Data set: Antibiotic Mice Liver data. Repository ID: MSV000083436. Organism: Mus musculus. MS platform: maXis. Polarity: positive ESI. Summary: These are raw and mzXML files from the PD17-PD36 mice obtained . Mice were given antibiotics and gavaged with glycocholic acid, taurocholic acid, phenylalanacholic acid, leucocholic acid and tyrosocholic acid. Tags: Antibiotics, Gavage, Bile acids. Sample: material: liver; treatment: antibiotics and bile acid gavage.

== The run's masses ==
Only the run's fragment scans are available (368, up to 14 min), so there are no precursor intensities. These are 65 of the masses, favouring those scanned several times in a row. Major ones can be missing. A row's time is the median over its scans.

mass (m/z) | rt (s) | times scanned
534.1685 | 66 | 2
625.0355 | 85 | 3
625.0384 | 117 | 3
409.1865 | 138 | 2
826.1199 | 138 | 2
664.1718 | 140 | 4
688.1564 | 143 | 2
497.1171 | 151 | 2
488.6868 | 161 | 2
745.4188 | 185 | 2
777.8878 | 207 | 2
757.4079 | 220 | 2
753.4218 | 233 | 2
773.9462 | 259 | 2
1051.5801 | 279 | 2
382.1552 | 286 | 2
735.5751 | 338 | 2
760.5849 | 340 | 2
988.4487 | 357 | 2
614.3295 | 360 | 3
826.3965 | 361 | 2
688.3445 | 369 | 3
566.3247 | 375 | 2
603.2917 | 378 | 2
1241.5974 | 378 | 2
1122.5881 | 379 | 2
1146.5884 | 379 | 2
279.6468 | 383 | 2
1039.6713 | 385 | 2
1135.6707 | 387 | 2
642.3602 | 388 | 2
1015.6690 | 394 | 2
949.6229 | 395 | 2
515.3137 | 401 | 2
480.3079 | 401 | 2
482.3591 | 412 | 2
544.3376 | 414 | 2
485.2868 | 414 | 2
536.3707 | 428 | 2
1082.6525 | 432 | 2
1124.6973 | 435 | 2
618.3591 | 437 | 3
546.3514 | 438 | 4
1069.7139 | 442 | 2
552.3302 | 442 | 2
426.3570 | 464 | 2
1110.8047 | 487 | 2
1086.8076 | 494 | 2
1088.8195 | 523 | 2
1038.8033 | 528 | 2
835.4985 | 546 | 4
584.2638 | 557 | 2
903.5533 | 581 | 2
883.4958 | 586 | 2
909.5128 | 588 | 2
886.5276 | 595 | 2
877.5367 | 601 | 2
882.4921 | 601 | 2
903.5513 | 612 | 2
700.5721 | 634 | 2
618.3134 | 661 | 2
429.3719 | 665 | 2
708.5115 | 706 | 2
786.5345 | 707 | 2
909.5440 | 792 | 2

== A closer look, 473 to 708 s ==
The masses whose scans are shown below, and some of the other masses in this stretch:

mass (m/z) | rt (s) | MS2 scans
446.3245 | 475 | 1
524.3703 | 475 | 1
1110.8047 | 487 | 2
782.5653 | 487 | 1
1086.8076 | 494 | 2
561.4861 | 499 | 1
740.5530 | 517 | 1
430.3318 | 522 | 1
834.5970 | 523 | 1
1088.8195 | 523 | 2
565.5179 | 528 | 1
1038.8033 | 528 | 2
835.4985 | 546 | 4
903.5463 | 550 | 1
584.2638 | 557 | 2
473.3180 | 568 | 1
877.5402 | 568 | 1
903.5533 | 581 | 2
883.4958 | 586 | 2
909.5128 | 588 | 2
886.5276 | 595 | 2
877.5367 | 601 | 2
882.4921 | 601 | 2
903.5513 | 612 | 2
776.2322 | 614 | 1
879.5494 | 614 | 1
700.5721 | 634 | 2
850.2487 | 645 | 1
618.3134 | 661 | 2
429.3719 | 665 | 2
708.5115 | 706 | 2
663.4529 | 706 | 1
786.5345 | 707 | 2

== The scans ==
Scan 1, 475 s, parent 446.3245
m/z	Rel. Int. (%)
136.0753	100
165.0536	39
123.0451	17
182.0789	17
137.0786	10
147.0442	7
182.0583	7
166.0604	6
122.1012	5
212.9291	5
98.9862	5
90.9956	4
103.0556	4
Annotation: FA 18:1 amide of tyrosine, C27H43NO4, [M+H]+ (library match). Compound class: N-acyl amide.
Peak formulas, by exact mass: 165.0536 C9H9O3+; 147.0442 C9H7O2+; 136.0753 C8H10NO+

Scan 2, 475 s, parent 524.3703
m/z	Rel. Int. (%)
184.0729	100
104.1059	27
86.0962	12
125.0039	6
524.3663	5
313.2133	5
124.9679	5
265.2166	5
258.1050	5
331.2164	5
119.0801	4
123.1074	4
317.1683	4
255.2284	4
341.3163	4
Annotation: [M+H]+ of LPC 18:0, C26H54NO7P (rule-based lipid annotation). Branching and the place of the chain on the backbone are not determined.
Peak formulas, by exact mass: 524.3663 C26H55NO7P+ (precursor); 313.2133 C14H34O5P+; 104.1059 C5H14NO+; 86.0962 C5H12N+

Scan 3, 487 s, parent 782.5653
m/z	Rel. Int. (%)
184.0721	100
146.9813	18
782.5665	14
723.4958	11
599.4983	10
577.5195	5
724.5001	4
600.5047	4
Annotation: Composition C42H82NNaO8P+; not identified further. Class: Glycerophospholipids.
Peak formulas, by exact mass: 782.5665 C42H82NNaO8P+ (precursor); 599.4983 C37H68NaO4+ (loss of C5H14NO4P); 146.9813 C2H5NaO4P+

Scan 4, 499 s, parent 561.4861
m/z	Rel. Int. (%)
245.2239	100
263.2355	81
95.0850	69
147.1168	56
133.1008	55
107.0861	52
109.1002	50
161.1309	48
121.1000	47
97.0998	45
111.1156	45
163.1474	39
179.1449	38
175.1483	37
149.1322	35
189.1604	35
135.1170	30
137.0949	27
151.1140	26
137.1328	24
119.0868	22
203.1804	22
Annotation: Composition C36H65O4+; not identified further. Class: Fatty Acyls.
Peak formulas, by exact mass: 263.2355 C18H31O+; 175.1483 C13H19+; 163.1474 C12H19+; 161.1309 C12H17+; 149.1322 C11H17+; 147.1168 C11H15+; 137.1328 C10H17+; 137.0949 C9H13O+; 135.1170 C10H15+; 133.1008 C10H13+; 121.1000 C9H13+; 111.1156 C8H15+; 109.1002 C8H13+; 97.0998 C7H13+; 95.0850 C7H11+

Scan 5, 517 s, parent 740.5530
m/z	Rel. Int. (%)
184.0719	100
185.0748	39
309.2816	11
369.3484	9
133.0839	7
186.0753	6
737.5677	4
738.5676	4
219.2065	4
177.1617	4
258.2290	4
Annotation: Likely the lipid PC O-34:4 (C42H78NO7P, [M+H]+).

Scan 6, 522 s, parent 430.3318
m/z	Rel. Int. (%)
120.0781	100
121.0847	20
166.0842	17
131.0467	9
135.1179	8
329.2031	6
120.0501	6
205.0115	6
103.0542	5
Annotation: [M+H]+ of FA 18:1 amide of phenylalanine, C27H43NO3; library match, given at the level the spectrum supports. (N-acyl amide).
Peak formulas, by exact mass: 121.0847 C5H13O3+; 103.0542 C8H7+

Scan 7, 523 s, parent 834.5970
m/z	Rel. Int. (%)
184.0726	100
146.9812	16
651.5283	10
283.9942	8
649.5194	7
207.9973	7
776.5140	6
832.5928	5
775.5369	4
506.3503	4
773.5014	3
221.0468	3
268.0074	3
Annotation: Likely formula C48H84NO8P ([M+H]+, ion C48H85NO8P+). Class: Glycerophospholipids.
Peak formulas, by exact mass: 651.5283 C36H76O7P+ (loss of C12H9NO); 283.9942 C10H7NO7P+

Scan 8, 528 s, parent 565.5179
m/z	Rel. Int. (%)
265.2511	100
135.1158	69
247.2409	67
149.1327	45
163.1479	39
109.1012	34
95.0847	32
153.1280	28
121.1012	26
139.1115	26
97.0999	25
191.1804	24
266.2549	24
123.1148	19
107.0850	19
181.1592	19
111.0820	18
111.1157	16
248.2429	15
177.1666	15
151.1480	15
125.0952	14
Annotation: Composition C36H69O4+; not identified further. Class: Fatty Acyls.
Peak formulas, by exact mass: 265.2511 C18H33O+; 247.2409 C18H31+; 163.1479 C12H19+; 151.1480 C11H19+; 149.1327 C11H17+; 139.1115 C9H15O+; 135.1158 C10H15+; 125.0952 C8H13O+; 121.1012 C9H13+; 111.1157 C8H15+; 109.1012 C8H13+; 107.0850 C8H11+; 97.0999 C7H13+; 95.0847 C7H11+

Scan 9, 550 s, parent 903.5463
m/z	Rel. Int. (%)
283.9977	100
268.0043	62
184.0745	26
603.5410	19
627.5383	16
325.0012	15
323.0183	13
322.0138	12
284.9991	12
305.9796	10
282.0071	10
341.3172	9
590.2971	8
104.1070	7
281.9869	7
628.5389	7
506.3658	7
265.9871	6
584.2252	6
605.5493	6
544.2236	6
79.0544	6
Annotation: Small ions: 104.1070 C5H14NO+, 79.0544 C6H7+.

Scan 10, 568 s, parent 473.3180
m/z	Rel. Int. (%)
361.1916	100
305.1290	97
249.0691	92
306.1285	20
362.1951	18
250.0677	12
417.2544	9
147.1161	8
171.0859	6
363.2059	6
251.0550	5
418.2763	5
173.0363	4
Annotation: Likely formula C29H45O3P ([M+H]+, ion C29H46O3P+). Class: Benzene and substituted derivatives.
Structure candidates for C29H45O3P [M+H]+, most likely first: CC(C)(C)c1ccc(OP(C)(=O)Oc2ccc(C(C)(C)C)cc2C(C)(C)C)c(C(C)(C)C)c1 0.25; bis(2,4-ditert-butylphenyl) methyl phosphite, COP(Oc1ccc(C(C)(C)C)cc1C(C)(C)C)Oc1ccc(C(C)(C)C)cc1C(C)(C)C 0.14; Cc1cc(C(C)(C)C)c(OP(O)Oc2ccc(C(C)(C)C)cc2C(C)(C)C)c(C(C)(C)C)c1 0.11; other 0.50
Peak formulas, by exact mass: 417.2544 C25H38O3P+ (loss of C4H8); 363.2059 C21H32O3P+ (loss of C8H14); 361.1916 C21H30O3P+ (loss of C8H16); 305.1290 C17H22O3P+ (loss of C12H24); 173.0363 C7H10O3P+; 147.1161 C11H15+

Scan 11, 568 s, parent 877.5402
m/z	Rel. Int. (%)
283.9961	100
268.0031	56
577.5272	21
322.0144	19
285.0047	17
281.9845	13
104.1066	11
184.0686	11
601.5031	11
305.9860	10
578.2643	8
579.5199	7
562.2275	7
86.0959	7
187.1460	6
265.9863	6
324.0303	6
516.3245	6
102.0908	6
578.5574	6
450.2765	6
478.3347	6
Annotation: Small ions: 104.1066 C5H14NO+, 102.0908 C5H12NO+, 86.0959 C5H12N+.

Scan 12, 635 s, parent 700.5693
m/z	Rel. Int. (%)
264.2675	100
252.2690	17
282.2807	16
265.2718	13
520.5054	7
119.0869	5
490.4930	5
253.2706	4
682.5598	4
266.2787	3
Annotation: hexosylceramide; HexCer 18:1;O2/16:0; C40H77NO8; [M+H]+.
Peak formulas, by exact mass: 520.5054 C34H66NO2+ (loss of C6H12O6); 264.2675 C18H34N+

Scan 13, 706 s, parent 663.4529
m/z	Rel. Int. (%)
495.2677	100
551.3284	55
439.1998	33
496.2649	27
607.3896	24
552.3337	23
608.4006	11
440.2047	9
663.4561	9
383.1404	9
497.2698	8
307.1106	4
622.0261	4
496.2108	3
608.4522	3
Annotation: Tris(2,4-di-tert-butylphenyl)phosphate, C42H63O4P, [M+H]+, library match (level 2). SMILES CC(C)(C)c1ccc(OP(=O)(Oc2ccc(C(C)(C)C)cc2C(C)(C)C)Oc2ccc(C(C)(C)C)cc2C(C)(C)C)c(C(C)(C)C)c1. Compound class: Organic acids and derivatives / Organic phosphoric acids and derivatives.
Peak formulas, by exact mass: 663.4561 C42H64O4P+ (precursor); 607.3896 C38H56O4P+ (loss of C4H8); 551.3284 C34H48O4P+ (loss of C8H16); 439.1998 C26H32O4P+; 383.1404 C22H24O4P+

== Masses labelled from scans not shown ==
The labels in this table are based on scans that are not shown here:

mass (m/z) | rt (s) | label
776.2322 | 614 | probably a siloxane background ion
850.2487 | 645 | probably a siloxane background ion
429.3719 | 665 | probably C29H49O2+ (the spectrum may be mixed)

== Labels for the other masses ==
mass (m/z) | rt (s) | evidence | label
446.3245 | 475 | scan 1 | putatively FA 18:1 amide of tyrosine, C27H43NO4 [M+H]+
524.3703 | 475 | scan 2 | LPC 18:0, C26H54NO7P [M+H]+
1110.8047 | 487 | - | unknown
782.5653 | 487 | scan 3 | C42H82NNaO8P+
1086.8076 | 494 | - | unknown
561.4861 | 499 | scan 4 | C36H65O4+
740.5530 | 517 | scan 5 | likely PC O-34:4, C42H78NO7P [M+H]+
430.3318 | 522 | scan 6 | putatively FA 18:1 amide of phenylalanine, C27H43NO3 [M+H]+
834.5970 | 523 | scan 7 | probably C48H84NO8P [M+H]+
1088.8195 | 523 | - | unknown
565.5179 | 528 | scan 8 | C36H69O4+
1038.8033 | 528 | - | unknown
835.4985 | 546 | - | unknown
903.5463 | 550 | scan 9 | unknown
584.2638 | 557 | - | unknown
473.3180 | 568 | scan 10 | probably C29H45O3P [M+H]+
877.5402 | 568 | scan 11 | unknown
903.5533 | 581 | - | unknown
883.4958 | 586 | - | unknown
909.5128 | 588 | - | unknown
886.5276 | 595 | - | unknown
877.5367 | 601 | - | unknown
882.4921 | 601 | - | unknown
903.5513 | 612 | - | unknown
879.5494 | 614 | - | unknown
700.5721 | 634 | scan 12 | HexCer 18:1;O2/16:0, C40H77NO8 [M+H]+
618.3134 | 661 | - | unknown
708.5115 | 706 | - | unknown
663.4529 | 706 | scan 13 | putatively Tris(2,4-di-tert-butylphenyl)phosphate, C42H63O4P [M+H]+, usually a lab contaminant
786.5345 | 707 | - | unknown